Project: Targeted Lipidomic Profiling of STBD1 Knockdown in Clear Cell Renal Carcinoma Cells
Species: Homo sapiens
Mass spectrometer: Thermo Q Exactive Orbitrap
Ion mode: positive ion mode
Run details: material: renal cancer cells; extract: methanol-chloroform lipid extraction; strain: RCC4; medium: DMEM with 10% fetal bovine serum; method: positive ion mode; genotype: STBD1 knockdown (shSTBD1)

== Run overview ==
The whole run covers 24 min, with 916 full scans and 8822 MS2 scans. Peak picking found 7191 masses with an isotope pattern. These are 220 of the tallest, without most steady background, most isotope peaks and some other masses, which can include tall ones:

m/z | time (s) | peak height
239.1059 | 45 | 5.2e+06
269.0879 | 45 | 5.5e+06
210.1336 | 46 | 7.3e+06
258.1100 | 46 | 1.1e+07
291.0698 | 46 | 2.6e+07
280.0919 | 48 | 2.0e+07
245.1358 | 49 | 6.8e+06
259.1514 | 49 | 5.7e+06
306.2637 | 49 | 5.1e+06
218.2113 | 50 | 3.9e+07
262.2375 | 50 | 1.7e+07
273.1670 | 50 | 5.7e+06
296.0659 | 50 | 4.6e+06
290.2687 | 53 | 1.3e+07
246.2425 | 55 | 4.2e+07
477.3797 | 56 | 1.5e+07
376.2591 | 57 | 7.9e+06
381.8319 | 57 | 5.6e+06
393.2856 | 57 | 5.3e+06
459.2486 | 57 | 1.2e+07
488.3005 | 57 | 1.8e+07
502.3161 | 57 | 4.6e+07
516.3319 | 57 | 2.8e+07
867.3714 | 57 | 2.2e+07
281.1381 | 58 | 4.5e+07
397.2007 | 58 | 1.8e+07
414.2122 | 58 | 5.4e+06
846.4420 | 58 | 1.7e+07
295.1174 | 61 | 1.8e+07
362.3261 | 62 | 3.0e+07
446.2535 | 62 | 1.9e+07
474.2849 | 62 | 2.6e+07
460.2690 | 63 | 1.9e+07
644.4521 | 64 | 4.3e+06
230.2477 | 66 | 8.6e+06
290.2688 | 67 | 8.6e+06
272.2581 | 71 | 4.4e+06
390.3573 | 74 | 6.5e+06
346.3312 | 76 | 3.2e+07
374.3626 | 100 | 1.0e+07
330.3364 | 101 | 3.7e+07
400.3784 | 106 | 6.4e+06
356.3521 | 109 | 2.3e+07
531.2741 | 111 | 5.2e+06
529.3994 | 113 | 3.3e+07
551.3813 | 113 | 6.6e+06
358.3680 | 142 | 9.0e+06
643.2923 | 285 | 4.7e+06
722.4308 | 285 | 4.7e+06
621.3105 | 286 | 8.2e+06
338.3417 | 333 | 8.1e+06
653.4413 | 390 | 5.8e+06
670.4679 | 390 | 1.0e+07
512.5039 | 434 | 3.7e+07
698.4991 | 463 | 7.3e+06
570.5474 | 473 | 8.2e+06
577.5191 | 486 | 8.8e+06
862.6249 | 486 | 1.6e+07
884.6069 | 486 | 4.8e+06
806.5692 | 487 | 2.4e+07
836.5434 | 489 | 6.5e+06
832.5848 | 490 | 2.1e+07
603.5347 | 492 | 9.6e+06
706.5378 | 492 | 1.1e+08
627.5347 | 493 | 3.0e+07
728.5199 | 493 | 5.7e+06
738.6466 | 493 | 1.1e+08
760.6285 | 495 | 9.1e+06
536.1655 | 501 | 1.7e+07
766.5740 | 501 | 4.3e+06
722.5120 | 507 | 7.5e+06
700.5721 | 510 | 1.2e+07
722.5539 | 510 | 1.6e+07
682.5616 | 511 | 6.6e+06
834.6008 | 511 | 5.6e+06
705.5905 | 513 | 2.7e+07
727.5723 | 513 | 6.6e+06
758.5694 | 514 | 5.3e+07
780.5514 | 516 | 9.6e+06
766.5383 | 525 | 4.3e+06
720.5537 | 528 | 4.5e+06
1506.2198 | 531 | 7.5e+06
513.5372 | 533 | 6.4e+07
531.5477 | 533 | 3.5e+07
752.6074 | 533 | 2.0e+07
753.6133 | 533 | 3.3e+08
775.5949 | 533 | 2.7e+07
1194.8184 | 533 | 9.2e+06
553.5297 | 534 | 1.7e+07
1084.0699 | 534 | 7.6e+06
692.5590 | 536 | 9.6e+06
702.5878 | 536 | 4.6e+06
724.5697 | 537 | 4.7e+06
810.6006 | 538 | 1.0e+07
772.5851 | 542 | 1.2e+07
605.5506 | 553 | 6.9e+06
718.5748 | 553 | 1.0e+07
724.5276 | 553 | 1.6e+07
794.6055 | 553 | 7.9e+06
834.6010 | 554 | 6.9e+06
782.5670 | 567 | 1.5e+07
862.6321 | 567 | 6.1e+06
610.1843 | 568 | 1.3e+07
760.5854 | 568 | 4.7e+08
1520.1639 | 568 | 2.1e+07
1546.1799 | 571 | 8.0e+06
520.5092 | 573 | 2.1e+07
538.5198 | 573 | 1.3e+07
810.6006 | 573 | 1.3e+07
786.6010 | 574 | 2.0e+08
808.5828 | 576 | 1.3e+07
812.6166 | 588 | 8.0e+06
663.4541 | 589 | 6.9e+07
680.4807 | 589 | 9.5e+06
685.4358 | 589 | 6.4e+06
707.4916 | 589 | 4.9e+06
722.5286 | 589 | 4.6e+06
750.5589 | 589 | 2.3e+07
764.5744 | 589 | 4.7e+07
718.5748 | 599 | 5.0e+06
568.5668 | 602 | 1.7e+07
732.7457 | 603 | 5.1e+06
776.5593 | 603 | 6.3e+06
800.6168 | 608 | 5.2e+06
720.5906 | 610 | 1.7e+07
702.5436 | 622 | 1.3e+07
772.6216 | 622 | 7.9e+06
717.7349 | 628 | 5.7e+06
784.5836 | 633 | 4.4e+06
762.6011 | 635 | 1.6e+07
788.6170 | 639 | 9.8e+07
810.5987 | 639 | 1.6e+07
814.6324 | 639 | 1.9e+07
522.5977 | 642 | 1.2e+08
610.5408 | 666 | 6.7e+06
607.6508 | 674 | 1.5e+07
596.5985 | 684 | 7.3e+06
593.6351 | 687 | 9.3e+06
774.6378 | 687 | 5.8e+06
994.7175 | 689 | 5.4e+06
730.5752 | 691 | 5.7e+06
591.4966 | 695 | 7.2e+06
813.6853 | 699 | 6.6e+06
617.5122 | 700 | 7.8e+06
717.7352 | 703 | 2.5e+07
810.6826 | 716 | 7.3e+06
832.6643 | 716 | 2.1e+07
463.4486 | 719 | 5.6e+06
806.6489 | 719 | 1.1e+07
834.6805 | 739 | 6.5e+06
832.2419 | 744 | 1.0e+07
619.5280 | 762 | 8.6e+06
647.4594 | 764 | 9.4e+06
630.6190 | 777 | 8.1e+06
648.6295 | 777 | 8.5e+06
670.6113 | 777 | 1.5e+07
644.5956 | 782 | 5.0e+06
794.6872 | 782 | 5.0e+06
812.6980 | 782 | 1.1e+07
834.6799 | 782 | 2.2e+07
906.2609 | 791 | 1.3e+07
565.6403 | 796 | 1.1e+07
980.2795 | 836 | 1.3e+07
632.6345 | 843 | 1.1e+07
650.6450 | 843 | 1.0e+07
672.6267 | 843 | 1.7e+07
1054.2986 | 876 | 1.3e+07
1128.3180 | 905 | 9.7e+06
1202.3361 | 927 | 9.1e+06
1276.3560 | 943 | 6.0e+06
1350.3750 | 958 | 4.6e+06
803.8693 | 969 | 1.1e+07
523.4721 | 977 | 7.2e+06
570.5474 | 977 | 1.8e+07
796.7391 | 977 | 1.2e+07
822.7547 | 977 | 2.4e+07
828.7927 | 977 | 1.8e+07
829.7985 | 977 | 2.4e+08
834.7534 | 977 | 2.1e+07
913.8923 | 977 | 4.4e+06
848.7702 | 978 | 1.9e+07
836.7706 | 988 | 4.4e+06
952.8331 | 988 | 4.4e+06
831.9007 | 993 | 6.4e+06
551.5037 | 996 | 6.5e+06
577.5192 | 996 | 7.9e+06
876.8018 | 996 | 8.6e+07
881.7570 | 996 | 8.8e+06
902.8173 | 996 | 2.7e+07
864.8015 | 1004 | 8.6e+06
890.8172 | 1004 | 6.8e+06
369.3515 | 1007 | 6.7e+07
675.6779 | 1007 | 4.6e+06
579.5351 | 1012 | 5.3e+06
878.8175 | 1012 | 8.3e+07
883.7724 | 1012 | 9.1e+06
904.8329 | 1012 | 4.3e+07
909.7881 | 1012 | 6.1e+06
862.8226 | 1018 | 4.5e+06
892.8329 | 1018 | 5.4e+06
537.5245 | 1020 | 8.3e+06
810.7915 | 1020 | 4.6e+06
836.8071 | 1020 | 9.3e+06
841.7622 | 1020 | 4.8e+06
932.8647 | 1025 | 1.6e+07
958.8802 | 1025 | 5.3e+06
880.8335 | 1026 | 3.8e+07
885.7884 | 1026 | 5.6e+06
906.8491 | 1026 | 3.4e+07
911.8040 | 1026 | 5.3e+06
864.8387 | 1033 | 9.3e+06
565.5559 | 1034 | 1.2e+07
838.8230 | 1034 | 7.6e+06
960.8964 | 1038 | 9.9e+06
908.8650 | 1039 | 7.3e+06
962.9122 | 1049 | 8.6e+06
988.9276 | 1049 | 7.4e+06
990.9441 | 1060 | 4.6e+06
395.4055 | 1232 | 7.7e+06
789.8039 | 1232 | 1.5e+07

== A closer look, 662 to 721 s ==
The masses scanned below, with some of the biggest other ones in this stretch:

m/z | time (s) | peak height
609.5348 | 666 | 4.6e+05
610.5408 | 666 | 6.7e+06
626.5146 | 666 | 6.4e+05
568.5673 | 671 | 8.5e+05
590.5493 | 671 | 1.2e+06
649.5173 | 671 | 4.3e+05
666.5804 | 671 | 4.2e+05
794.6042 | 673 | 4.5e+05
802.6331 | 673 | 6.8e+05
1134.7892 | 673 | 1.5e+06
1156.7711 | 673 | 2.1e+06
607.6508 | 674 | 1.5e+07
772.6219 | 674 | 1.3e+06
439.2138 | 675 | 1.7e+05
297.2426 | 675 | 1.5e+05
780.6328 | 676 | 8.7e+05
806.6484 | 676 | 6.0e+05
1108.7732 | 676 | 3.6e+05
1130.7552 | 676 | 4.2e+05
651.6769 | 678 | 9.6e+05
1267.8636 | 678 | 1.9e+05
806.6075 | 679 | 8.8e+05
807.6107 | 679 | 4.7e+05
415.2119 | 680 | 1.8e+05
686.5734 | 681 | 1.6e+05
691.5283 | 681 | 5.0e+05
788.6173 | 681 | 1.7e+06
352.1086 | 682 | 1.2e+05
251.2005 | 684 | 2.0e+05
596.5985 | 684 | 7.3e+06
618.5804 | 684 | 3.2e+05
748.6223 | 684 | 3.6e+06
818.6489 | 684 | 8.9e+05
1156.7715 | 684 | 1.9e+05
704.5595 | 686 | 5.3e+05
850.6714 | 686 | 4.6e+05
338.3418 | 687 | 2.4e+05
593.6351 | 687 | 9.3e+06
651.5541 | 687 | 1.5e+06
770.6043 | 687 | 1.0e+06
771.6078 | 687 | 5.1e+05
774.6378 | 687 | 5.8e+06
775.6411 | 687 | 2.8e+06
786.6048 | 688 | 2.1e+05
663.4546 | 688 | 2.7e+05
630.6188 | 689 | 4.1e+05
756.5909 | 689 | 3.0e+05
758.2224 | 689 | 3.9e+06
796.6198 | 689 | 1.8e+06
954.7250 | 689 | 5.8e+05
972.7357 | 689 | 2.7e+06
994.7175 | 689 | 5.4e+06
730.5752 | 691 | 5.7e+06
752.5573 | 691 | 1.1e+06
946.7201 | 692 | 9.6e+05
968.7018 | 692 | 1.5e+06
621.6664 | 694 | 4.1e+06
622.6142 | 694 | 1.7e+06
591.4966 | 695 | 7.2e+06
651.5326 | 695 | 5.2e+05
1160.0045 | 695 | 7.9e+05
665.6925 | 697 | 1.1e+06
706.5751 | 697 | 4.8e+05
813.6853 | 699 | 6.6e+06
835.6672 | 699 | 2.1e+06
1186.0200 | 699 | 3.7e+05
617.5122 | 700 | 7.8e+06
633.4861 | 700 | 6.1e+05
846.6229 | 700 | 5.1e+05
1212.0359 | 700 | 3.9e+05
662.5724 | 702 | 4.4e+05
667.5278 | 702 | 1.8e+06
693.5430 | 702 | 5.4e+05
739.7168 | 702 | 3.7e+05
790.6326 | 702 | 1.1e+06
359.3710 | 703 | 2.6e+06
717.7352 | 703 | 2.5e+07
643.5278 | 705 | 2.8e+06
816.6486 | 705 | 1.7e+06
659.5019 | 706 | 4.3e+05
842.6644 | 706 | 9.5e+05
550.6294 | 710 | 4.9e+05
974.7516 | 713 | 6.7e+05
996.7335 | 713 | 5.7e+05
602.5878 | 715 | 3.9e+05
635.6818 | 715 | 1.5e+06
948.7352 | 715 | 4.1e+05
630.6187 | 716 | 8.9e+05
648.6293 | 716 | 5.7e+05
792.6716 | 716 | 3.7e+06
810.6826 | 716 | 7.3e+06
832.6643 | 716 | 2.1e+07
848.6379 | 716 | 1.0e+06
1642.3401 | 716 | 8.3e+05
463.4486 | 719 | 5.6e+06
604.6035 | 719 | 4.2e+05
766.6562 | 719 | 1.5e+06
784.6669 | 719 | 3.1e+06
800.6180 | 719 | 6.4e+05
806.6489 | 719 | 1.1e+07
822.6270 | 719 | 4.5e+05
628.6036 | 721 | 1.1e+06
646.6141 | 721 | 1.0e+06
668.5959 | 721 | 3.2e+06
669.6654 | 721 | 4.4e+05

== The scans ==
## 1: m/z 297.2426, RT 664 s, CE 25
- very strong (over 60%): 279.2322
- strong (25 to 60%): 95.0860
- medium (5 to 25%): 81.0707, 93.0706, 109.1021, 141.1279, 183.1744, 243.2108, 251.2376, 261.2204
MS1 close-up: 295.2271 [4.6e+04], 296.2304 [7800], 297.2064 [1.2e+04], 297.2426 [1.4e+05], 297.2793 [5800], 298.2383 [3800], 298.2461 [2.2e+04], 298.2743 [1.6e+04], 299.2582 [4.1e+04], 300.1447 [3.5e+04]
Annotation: The ion is C18H33O3+.

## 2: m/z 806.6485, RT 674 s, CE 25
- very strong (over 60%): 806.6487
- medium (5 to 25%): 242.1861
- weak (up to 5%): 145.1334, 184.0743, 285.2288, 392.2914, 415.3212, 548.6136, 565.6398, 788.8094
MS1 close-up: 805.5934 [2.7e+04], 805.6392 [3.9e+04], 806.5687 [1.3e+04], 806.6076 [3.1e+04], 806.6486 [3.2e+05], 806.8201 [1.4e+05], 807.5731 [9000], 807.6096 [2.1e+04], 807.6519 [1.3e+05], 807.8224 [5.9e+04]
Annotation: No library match. Formula: undetermined.

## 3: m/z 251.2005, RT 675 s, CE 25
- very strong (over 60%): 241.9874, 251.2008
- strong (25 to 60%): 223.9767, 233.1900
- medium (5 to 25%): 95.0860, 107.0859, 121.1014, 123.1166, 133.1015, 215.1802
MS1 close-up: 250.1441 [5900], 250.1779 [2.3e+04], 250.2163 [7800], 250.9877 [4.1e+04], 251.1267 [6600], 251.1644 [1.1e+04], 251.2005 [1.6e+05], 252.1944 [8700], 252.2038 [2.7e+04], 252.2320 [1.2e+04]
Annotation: The ion is C16H27O2+.

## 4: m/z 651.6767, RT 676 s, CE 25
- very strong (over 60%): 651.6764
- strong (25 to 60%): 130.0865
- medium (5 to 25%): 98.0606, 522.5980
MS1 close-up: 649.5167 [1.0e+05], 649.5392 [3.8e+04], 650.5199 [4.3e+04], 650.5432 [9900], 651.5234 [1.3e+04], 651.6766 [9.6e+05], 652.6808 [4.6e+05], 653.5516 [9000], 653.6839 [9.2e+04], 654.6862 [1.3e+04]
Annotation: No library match. Ranked ion formulas (unconfirmed): C42H87N2O2+, score 0.85. Top candidate: [M+H]+ of C42H86N2O2. Fragments with one fitting formula: 98.0606 C5H8NO+.

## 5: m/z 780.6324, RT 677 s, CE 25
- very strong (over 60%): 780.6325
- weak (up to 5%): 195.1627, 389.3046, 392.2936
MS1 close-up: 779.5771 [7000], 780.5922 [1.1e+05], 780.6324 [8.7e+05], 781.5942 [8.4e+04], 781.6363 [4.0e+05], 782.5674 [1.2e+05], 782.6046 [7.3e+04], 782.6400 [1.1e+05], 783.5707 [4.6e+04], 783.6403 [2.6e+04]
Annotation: Probably HexCer 38:0;O2, C44H87NO8, as [M+Na]+. Another ion of the same compound would help confirm this.

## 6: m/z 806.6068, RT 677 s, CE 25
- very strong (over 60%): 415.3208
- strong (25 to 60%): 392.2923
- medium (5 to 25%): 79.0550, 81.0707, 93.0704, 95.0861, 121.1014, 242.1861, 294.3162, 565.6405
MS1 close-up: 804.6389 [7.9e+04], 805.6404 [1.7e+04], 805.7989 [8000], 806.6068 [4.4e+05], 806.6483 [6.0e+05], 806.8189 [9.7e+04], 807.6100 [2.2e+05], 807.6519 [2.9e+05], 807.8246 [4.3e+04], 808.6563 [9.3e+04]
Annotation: The ion is C47H85NO7P+. The spectrum may be mixed.

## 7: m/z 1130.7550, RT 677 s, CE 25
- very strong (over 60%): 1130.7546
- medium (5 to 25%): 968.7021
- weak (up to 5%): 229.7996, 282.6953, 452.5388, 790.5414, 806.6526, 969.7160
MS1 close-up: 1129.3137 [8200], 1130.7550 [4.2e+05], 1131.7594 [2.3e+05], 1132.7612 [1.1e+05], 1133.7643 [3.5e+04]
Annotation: Likely formula C58H109NO18 ([M+Na]+, ion C58H109NNaO18+).
Structure candidates for C58H109NO18 [M+Na]+, most likely first:
CCCCCCCCCCCCCC=CC(O)C(COC1OC(CO)C(OC2OC(CO)C(OC3OC(CO)C(O)C(O)C3O)C(O)C2O)C(O)C1O)NC(=O)CCCCCCCCCCCCCCCCCCCCC (0.22)
CCCCCCCCCCCCCC=CC(O)C(COC1OC(COC2OC(CO)C(OC3OC(CO)C(O)C(O)C3O)C(O)C2O)C(O)C(O)C1O)NC(=O)CCCCCCCCCCCCCCCCCCCCC (0.20)
iGb3Cer d18:1/22:0, CCCCCCCCCCCCCC=CC(O)C(COC1OC(CO)C(OC2OC(CO)C(O)C(OC3OC(CO)C(O)C(O)C3O)C2O)C(O)C1O)NC(=O)CCCCCCCCCCCCCCCCCCCCC (0.14)
iGb3Cer d18:0/22:1, CCCCCCCCC=CCCCCCCCCCCCC(=O)NC(COC1OC(CO)C(OC2OC(CO)C(O)C(OC3OC(CO)C(O)C(O)C3O)C2O)C(O)C1O)C(O)CCCCCCCCCCCCCCC (0.11)
Gb3Cer d18:0/22:1, CCCCCCCCC=CCCCCCCCCCCCC(=O)NC(COC1OC(CO)C(OC2OC(CO)C(OC3OC(CO)C(O)C(O)C3O)C(O)C2O)C(O)C1O)C(O)CCCCCCCCCCCCCCC (0.06)
none of these (0.27)

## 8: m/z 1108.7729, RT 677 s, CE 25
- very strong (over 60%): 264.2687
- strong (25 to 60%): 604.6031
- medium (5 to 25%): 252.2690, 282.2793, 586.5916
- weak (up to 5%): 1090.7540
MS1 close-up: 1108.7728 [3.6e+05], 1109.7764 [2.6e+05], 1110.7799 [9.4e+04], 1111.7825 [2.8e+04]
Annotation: Appears at about the same time as scan 7, and the two masses fit one molecule, C58H109NO18, as [M+Na]+ there and [M+H]+ here. The ion is then C58H110NO18+.

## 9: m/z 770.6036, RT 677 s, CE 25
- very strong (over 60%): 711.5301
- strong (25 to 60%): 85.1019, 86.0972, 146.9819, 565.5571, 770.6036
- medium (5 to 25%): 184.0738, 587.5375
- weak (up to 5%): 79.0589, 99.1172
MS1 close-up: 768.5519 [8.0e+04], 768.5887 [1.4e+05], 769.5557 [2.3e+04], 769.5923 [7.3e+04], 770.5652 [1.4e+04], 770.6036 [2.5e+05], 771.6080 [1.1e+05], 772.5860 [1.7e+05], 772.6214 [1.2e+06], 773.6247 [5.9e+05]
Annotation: The ion is C42H86NNaO7P+. Another ion of the same compound would help confirm this.

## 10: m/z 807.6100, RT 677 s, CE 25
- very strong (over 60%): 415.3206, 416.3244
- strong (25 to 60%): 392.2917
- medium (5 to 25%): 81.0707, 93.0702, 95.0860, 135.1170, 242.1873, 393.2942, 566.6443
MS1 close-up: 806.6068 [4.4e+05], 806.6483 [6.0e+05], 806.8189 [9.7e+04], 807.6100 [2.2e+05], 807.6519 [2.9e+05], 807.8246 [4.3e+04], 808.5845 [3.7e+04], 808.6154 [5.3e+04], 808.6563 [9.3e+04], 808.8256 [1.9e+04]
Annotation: The ion is C47H85NO7P+. What was isolated is the M+1 isotope of that ion. The spectrum may be mixed.

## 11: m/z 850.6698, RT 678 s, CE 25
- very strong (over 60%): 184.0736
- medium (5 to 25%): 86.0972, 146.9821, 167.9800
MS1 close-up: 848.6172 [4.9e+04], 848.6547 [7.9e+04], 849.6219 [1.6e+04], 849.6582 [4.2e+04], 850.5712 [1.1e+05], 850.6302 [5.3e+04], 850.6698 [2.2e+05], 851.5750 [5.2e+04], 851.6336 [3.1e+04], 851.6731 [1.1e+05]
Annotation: Probably PC O-42:5, C50H92NO7P, as [M+H]+.

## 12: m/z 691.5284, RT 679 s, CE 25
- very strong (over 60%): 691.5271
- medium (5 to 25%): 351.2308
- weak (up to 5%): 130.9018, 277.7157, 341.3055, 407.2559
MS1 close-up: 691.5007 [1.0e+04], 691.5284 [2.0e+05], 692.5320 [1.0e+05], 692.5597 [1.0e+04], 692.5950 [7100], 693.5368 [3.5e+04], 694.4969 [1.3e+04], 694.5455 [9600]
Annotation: Tentative composition C43H72NaO5+.

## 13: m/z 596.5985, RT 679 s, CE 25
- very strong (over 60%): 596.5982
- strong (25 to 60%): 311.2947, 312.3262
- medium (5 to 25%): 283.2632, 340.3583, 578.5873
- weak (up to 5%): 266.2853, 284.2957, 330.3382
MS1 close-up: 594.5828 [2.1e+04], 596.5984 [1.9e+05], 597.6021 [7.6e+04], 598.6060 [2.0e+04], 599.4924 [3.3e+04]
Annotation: The ion is C38H78NO3+.

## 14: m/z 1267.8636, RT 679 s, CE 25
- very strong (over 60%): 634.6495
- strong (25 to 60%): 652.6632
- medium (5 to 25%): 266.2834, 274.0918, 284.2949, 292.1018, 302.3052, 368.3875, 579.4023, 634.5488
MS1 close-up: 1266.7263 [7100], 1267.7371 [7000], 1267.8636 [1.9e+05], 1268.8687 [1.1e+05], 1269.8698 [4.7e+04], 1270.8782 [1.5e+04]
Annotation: Likely formula C65H122N2O21 ([M+H]+, ion C65H123N2O21+). Some main peaks are unassigned, so the spectrum may be mixed.

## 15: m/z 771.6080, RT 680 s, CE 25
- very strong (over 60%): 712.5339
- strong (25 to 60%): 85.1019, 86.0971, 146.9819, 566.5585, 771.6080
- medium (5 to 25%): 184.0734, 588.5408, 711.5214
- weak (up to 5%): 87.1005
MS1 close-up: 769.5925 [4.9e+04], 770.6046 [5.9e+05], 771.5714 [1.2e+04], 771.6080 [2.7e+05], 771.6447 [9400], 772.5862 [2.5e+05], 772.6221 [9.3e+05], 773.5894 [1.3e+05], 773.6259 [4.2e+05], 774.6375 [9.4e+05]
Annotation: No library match. Formula: undetermined. Fragments with one fitting formula: 86.0971 C5H12N+, 85.1019 C6H13+.

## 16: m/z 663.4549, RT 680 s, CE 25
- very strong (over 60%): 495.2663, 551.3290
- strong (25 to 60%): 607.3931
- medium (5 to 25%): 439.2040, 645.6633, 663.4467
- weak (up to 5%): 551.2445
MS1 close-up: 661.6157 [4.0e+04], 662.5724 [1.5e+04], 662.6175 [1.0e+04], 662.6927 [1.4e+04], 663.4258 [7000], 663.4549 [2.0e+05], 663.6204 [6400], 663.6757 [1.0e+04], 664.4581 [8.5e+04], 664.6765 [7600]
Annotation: Likely Tris(2,4-di-tert-butylphenyl)phosphate, CC(C)(C)c1ccc(OP(=O)(Oc2ccc(C(C)(C)C)cc2C(C)(C)C)Oc2ccc(C(C)(C)C)cc2C(C)(C)C)c(C(C)(C)C)c1 (C42H63O4P, [M+H]+).

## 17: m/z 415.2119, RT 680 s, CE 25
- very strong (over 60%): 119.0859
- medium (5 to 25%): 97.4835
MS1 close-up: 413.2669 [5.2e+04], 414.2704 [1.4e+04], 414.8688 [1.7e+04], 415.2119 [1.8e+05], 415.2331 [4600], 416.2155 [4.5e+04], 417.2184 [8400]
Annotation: Tentative composition C24H31O6+.

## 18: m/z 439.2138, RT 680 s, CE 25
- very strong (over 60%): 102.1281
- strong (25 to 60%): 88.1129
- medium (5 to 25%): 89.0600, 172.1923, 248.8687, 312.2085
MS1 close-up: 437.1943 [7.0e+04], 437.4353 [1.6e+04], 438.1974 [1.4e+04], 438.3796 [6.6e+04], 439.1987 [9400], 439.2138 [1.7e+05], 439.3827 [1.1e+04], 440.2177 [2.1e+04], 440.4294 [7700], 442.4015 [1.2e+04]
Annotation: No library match. Formula: undetermined. Fragments with one fitting formula: 102.1281 C6H16N+, 89.0600 C4H9O2+, 88.1129 C5H14N+.

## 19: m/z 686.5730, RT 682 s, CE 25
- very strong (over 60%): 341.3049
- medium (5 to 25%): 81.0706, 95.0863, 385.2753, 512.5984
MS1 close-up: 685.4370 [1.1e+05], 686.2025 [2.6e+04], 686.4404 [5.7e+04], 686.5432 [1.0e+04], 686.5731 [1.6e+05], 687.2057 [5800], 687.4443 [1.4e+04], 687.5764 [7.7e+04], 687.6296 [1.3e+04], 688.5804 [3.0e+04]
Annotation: The ion is C43H76NO5+.

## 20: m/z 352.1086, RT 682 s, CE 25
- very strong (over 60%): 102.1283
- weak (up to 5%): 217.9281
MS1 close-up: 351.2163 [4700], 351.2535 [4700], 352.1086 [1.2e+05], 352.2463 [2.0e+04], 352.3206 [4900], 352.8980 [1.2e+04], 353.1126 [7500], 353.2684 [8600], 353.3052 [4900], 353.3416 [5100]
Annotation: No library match. Ranked ion formulas (unconfirmed): C9H22NO13+, score 0.35. Fragments with one fitting formula: 102.1283 C6H16N+.

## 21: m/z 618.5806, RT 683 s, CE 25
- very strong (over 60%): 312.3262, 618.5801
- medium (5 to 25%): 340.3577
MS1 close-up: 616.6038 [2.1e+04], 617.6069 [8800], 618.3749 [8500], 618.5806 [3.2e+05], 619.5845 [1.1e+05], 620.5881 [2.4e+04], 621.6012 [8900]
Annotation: The ion is C38H77NNaO3+. Another ion of the same compound would help confirm this.

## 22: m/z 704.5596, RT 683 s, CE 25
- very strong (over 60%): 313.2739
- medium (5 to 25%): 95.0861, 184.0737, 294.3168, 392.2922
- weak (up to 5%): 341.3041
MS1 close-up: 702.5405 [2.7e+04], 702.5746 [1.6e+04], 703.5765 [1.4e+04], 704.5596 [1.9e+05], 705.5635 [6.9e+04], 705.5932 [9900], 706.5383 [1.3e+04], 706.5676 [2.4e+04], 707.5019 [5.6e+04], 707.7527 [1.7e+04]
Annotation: The ion is C39H79NO7P+.

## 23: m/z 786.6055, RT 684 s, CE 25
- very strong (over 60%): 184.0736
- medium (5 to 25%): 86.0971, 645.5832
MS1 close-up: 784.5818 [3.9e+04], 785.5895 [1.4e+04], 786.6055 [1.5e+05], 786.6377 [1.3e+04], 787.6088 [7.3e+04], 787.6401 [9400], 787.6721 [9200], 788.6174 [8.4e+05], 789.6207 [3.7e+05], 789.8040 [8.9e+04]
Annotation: The ion is C44H85NO8P+. Likely class: Glycerophospholipids.

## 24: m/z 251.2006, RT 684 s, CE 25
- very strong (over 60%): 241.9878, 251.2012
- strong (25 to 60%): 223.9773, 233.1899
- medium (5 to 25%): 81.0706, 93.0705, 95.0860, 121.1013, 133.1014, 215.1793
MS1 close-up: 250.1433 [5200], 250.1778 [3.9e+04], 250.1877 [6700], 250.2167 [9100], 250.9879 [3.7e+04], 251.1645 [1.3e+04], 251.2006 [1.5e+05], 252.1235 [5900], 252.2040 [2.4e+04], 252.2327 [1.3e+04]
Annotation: The ion is C16H27O2+.

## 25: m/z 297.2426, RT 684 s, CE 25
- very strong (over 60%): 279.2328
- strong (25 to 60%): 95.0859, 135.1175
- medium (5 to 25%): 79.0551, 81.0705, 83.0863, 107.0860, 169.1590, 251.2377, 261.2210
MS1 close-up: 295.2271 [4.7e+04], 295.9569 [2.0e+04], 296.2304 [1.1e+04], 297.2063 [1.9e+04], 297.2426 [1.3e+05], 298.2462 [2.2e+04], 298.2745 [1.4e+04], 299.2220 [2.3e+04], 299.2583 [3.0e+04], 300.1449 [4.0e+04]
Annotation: The ion is C18H33O3+.

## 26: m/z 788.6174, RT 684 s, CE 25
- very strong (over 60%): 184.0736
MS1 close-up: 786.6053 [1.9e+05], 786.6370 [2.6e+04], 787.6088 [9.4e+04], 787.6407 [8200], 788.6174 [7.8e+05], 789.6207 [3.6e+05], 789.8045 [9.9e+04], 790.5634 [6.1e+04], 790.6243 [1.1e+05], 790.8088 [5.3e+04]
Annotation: Likely formula C44H86NO8P ([M+H]+, ion C44H87NO8P+). Likely class: Glycerophospholipids.

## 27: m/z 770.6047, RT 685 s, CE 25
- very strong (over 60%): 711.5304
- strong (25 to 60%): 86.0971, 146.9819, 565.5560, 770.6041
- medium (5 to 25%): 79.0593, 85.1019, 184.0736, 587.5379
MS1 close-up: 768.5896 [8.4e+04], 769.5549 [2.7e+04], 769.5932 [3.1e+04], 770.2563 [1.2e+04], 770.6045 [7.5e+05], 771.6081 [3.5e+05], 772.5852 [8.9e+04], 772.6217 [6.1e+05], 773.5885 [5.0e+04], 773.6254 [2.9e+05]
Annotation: The ion is C42H86NNaO7P+. Another ion of the same compound would help confirm this.

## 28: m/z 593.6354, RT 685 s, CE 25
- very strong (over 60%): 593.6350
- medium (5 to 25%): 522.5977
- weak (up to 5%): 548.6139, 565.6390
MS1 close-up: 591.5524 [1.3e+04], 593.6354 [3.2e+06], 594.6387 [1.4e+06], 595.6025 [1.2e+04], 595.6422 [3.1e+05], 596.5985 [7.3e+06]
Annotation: Tentative composition C39H81N2O+.

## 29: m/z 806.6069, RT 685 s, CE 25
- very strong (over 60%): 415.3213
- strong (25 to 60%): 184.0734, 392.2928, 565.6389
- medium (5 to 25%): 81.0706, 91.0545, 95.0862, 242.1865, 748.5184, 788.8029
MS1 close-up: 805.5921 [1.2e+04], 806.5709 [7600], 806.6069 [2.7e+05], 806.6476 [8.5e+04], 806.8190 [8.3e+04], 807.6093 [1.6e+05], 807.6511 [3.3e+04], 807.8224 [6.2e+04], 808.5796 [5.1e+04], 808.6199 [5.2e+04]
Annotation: The ion is C47H85NO7P+.

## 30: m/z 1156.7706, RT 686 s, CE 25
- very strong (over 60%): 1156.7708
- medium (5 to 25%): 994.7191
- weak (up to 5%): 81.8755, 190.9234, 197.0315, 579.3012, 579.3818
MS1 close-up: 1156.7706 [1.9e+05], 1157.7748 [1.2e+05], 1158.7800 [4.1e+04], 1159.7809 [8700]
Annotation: Likely formula C60H111NO18 ([M+Na]+, ion C60H111NNaO18+).
Structure candidates for C60H111NO18 [M+Na]+, most likely first:
CCCCCCCCC=CCCCCCCCCCCCCCC(=O)NC(COC1OC(CO)C(OC2OC(CO)C(OC3OC(CO)C(O)C(O)C3O)C(O)C2O)C(O)C1O)C(O)C=CCCCCCCCCCCCCC (0.17)
iGb3Cer d18:1/24:1, CCCCCCCCC=CCCCCCCCCCCCCCC(=O)NC(COC1OC(CO)C(OC2OC(CO)C(O)C(OC3OC(CO)C(O)C(O)C3O)C2O)C(O)C1O)C(O)C=CCCCCCCCCCCCCC (0.14)
CCCC=CCCC=CC(O)C(COC1OC(CO)C(OC2OC(CO)C(OC3OC(CO)C(O)C(O)C3O)C(O)C2O)C(O)C1O)NC(=O)CCCCCCCCCCCCCCCCCCCCCCCCCCCCC (0.04)
CCCCCCCCCCCCCCCCCCCCCCCCCCCCCC=CCCC=CC(O)C(COC1OC(CO)C(OC2OC(CO)C(OC3OC(CO)C(O)C(O)C3O)C(O)C2O)C(O)C1O)NC(=O)CCC (0.04)
CCCCC=CCCC=CC(O)C(COC1OC(CO)C(OC2OC(CO)C(OC3OC(CO)C(O)C(O)C3O)C(O)C2O)C(O)C1O)NC(=O)CCCCCCCCCCCCCCCCCCCCCCCCCCCC (0.03)
none of these (0.58)

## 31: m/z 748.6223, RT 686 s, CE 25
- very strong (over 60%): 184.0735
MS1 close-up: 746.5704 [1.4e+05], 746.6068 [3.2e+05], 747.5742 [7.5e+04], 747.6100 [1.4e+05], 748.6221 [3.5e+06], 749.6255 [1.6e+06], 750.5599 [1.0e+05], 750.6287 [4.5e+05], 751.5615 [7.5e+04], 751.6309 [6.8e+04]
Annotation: Lipid PC O-34:0 (C42H86NO7P, [M+H]+); chains and positions are not fixed.

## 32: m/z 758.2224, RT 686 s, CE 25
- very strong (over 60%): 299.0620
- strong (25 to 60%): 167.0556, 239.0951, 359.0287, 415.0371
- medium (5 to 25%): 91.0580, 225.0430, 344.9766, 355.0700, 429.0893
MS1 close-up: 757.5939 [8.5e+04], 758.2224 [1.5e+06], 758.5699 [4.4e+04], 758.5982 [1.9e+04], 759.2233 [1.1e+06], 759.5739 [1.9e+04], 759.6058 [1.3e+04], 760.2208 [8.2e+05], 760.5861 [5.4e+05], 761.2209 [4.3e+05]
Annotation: Reads as siloxane background ion.

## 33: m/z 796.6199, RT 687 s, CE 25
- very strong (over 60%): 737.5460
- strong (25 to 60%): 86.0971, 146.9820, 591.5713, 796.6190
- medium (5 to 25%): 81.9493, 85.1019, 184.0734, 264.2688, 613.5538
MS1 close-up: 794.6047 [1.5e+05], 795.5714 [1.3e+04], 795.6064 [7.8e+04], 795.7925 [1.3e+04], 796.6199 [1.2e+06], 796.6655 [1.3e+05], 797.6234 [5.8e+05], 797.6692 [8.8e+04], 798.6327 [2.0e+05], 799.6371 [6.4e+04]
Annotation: Tentative composition C44H88NNaO7P+.

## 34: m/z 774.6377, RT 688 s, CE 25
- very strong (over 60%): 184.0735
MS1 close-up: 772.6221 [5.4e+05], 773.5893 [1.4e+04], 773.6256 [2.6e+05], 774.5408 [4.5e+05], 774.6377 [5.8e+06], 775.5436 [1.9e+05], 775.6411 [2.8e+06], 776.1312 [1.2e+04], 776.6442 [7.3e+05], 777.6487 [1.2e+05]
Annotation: Lipid PC O-36:1 (C44H88NO7P, [M+H]+); chains and positions are not fixed.

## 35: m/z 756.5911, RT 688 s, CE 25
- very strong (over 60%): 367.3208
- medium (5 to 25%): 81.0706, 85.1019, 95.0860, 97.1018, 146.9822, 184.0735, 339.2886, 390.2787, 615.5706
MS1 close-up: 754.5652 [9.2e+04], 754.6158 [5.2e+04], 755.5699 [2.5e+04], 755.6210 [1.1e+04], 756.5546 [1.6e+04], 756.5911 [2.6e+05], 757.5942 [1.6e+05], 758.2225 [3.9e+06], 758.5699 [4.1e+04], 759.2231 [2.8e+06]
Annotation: The ion is C43H83NO7P+.

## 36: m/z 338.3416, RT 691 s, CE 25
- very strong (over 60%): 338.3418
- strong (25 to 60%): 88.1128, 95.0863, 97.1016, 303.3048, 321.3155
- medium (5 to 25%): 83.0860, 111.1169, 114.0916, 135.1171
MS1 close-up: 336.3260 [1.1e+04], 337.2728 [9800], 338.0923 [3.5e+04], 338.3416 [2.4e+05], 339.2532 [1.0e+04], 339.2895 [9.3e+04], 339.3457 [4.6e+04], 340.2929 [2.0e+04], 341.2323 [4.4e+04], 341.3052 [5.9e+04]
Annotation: Likely formula C22H43NO ([M+H]+, ion C22H44NO+).

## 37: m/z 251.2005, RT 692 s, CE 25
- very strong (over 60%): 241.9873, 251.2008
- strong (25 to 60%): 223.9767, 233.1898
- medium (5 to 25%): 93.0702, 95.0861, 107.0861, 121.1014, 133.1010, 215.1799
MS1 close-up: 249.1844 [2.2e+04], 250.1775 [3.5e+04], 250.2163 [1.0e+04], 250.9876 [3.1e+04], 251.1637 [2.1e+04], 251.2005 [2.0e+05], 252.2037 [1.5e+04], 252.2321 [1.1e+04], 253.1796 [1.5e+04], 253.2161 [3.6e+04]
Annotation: The ion is C16H27O2+.

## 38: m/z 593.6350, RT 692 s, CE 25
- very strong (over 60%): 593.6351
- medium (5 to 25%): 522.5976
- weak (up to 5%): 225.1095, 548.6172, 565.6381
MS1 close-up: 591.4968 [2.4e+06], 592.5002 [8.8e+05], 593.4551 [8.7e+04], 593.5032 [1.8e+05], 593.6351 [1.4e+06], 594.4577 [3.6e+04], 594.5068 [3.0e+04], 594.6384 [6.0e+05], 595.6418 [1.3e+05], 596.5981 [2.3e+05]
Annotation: Tentative composition C39H81N2O+.

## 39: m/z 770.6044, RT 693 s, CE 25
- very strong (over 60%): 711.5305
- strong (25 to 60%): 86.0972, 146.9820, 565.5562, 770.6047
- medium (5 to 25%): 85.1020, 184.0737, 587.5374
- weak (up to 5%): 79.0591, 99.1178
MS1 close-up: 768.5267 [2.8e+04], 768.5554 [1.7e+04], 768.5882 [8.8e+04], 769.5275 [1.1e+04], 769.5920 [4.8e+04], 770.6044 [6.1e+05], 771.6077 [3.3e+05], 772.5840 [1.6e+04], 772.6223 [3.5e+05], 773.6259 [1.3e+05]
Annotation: Appears at about the same time as scan 31, and the two masses fit one molecule, C42H86NO7P, as [M+H]+ there and [M+Na]+ here. That would make the ion C42H86NNaO7P+.

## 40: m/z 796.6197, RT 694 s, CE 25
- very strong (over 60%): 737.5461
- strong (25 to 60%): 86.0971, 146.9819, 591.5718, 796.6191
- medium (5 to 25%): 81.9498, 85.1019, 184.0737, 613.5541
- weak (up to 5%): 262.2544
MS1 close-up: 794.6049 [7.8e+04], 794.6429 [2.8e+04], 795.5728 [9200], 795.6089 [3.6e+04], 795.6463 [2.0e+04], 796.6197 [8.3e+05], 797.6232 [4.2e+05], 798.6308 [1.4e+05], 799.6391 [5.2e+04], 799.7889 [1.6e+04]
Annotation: Comes out with scan 34, and together they fit one molecule, C44H88NO7P, as [M+H]+ there and [M+Na]+ here. That would make the ion C44H88NNaO7P+.

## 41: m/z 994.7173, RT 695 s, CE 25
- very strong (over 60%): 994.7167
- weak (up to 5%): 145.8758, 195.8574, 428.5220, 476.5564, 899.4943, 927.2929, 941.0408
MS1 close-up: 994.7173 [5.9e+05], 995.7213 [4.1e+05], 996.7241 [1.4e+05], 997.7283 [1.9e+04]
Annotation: The ion is C54H101NNaO13+. Another ion of the same compound would help confirm this.

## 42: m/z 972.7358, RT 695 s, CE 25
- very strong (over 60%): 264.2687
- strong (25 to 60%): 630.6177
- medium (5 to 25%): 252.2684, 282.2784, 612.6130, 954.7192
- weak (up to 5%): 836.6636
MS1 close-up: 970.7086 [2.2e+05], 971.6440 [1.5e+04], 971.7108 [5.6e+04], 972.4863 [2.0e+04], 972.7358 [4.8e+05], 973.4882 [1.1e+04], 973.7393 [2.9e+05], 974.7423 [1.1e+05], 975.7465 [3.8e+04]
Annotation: The ion is C54H102NO13+. Another ion of the same compound would help confirm this.

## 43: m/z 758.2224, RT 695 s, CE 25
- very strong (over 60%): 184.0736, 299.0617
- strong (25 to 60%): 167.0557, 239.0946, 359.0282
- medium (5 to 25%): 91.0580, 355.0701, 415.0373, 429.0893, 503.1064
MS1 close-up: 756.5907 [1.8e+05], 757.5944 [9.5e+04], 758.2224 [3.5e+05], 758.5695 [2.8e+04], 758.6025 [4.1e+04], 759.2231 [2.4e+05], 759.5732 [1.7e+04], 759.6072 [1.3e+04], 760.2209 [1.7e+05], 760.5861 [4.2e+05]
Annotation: Reads as siloxane background ion.

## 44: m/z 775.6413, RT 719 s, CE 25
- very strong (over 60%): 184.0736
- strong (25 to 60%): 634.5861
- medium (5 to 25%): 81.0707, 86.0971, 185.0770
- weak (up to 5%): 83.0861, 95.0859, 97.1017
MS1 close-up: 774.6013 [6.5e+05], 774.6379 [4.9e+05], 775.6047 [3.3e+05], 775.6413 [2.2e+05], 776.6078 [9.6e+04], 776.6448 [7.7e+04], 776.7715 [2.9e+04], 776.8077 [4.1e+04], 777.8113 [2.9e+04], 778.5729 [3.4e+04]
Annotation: Lipid PC O-36:1 (C44H88NO7P, [M+H]+); chains and positions are not fixed. What was isolated is the M+1 isotope of that ion. The spectrum may be mixed.

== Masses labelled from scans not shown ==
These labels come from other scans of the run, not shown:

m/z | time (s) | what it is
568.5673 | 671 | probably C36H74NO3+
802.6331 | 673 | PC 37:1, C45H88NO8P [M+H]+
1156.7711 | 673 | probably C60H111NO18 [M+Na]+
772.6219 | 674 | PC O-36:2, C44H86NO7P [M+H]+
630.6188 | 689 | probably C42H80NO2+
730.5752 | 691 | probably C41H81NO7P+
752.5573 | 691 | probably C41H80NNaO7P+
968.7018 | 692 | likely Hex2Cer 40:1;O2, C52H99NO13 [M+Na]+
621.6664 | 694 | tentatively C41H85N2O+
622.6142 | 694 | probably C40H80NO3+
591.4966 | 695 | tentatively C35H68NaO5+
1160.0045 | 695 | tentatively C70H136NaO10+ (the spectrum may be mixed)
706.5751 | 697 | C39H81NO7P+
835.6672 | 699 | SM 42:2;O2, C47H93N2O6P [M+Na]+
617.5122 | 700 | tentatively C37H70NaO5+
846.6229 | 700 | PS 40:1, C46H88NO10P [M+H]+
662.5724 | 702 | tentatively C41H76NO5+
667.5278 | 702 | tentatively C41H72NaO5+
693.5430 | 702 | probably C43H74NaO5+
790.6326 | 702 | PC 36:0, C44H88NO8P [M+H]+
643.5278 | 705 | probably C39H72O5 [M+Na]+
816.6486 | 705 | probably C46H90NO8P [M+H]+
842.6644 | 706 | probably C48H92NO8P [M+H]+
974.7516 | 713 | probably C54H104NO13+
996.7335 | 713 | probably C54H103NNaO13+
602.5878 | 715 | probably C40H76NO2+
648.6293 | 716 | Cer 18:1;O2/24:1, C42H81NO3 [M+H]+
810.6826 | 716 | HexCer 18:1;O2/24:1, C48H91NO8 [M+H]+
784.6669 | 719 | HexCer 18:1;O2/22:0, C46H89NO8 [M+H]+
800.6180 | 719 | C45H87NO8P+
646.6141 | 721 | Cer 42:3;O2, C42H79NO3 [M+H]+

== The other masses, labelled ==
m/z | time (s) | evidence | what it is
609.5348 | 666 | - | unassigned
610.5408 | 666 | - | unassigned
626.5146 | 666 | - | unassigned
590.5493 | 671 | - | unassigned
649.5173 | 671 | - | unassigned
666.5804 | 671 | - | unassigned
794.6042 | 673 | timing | probably [M+Na]+ of the molecule that gives 772.6219 (PC O-36:2)
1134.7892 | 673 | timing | probably [M+H]+ of the molecule that gives 1156.7711 (C60H111NO18)
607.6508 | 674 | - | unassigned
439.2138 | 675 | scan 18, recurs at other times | unassigned (perhaps background, or a peak's tail)
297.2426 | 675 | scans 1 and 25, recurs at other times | probably C18H33O3+ (perhaps background, or a peak's tail)
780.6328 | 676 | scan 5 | likely HexCer 38:0;O2, C44H87NO8 [M+Na]+
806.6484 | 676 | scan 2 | unassigned
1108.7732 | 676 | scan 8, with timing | probably [M+H]+ of the molecule that gives 1130.7552 (C58H109NO18)
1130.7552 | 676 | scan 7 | probably C58H109NO18 [M+Na]+
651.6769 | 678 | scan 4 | unassigned
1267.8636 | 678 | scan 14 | probably C65H122N2O21 [M+H]+ (the spectrum may be mixed)
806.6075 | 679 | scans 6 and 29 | probably C47H85NO7P+ (the spectrum may be mixed)
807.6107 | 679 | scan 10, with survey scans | probably an isotope peak of 806.6075
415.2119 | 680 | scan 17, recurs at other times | tentatively C24H31O6+ (perhaps background, or a peak's tail)
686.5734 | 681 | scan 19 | probably C43H76NO5+
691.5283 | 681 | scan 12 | tentatively C43H72NaO5+
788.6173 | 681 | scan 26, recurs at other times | probably C44H86NO8P [M+H]+ (perhaps background, or a peak's tail)
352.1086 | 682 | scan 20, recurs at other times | unassigned (perhaps background, or a peak's tail)
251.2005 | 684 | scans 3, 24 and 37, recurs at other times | C16H27O2+ (perhaps background, or a peak's tail)
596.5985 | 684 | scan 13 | probably C38H78NO3+
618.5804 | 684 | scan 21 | probably C38H77NNaO3+
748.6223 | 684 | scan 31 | PC O-34:0, C42H86NO7P [M+H]+
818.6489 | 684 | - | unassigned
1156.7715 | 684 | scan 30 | probably C60H111NO18 [M+Na]+
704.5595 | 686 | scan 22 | probably C39H79NO7P+
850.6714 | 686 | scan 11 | likely PC O-42:5, C50H92NO7P [M+H]+
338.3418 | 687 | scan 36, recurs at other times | probably C22H43NO [M+H]+ (perhaps background, or a peak's tail)
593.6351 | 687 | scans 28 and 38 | tentatively C39H81N2O+
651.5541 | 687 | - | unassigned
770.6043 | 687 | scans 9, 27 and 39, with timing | probably [M+Na]+ of the molecule that gives 748.6223 (PC O-34:0)
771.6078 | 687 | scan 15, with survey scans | probably an isotope peak of 770.6043
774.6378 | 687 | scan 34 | PC O-36:1, C44H88NO7P [M+H]+
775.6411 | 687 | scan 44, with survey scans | probably an isotope peak of 774.6378
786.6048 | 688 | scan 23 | C44H85NO8P+
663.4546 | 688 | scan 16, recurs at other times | likely Tris(2,4-di-tert-butylphenyl)phosphate, C42H63O4P [M+H]+, usually a lab contaminant (perhaps background, or a peak's tail)
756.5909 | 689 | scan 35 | probably C43H83NO7P+
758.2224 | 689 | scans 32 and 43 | probably a siloxane background ion
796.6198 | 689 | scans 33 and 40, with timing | probably [M+Na]+ of the molecule that gives 774.6378 (PC O-36:1)
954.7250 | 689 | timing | probably [M+H-H2O]+ of the molecule that gives 972.7357 (C54H101NO13)
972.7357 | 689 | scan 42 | probably C54H102NO13+, which with 994.7175 and 954.7250 fits [M+H]+ of C54H101NO13
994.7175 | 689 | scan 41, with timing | probably [M+Na]+ of the molecule that gives 972.7357 (C54H101NO13)
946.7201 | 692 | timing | probably [M+H]+ of the molecule that gives 968.7018 (likely Hex2Cer 40:1;O2)
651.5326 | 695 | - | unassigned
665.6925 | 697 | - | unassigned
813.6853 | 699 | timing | probably [M+H]+ of the molecule that gives 835.6672 (SM 42:2;O2)
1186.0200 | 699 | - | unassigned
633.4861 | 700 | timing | probably [M+K]+ of the molecule that gives 617.5122 (tentatively C37H70O5)
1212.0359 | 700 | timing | probably [2M+Na]+ of the molecule that gives 617.5122 (tentatively C37H70O5)
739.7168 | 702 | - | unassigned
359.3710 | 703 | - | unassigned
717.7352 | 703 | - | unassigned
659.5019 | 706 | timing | probably [M+K]+ of the molecule that gives 643.5278 (C39H72O5)
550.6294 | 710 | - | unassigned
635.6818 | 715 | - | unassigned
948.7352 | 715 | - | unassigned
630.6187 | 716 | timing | probably [M+H-H2O]+ of the molecule that gives 648.6293 (Cer 18:1;O2/24:1)
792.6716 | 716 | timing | probably [M+H-H2O]+ of the molecule that gives 810.6826 (HexCer 18:1;O2/24:1)
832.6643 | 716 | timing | probably [M+Na]+ of the molecule that gives 810.6826 (HexCer 18:1;O2/24:1)
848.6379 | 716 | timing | probably [M+K]+ of the molecule that gives 810.6826 (HexCer 18:1;O2/24:1)
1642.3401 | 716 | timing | probably [2M+Na]+ of the molecule that gives 810.6826 (HexCer 18:1;O2/24:1)
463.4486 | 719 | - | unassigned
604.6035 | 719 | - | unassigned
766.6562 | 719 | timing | probably [M+H-H2O]+ of the molecule that gives 784.6669 (HexCer 18:1;O2/22:0)
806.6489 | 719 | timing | probably [M+Na]+ of the molecule that gives 784.6669 (HexCer 18:1;O2/22:0)
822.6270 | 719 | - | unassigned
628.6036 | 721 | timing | probably [M+H-H2O]+ of the molecule that gives 646.6141 (Cer 42:3;O2)
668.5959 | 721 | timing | probably [M+Na]+ of the molecule that gives 646.6141 (Cer 42:3;O2)
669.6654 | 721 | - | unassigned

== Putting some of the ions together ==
- At 673 s, 2 masses probably come from one molecule, C60H111NO18: 1156.7711 [M+Na]+ and 1134.7892 [M+H]+.
- At 674 s, 2 masses probably come from one molecule, PC O-36:2 (C44H86NO7P): 772.6219 [M+H]+ and 794.6042 [M+Na]+.
- At 676 s, 2 masses probably come from one molecule, C58H109NO18: 1130.7552 [M+Na]+ and 1108.7732 [M+H]+.
- At 684 s, 2 masses probably come from one molecule, PC O-34:0 (C42H86NO7P): 748.6223 [M+H]+ and 770.6043 [M+Na]+.
- At 687 s, 2 masses probably come from one molecule, PC O-36:1 (C44H88NO7P): 774.6378 [M+H]+ and 796.6198 [M+Na]+.
- At 689 s, 3 masses probably come from one molecule, C54H101NO13: 972.7357 [M+H]+, 994.7175 [M+Na]+ and 954.7250 [M+H-H2O]+.
- At 692 s, 2 masses probably come from one molecule, likely Hex2Cer 40:1;O2 (C52H99NO13): 968.7018 [M+Na]+ and 946.7201 [M+H]+.
- At 699 s, 2 masses probably come from one molecule, SM 42:2;O2 (C47H93N2O6P): 835.6672 [M+Na]+ and 813.6853 [M+H]+.
- At 700 s, 3 masses probably come from one molecule, C37H70O5: 617.5122 [M+Na]+, 633.4861 [M+K]+ and 1212.0359 [2M+Na]+.
- At 705 s, 2 masses probably come from one molecule, C39H72O5: 643.5278 [M+Na]+ and 659.5019 [M+K]+.
- At 716 s, 5 masses probably come from one molecule, HexCer 18:1;O2/24:1 (C48H91NO8): 810.6826 [M+H]+, 832.6643 [M+Na]+, 848.6379 [M+K]+, 792.6716 [M+H-H2O]+ and 1642.3401 [2M+Na]+.
- At 716 s, 2 masses probably come from one molecule, Cer 18:1;O2/24:1 (C42H81NO3): 648.6293 [M+H]+ and 630.6187 [M+H-H2O]+.
- At 719 s, 3 masses probably come from one molecule, HexCer 18:1;O2/22:0 (C46H89NO8): 784.6669 [M+H]+, 806.6489 [M+Na]+ and 766.6562 [M+H-H2O]+.
- At 721 s, 3 masses probably come from one molecule, Cer 42:3;O2 (C42H79NO3): 646.6141 [M+H]+, 668.5959 [M+Na]+ and 628.6036 [M+H-H2O]+.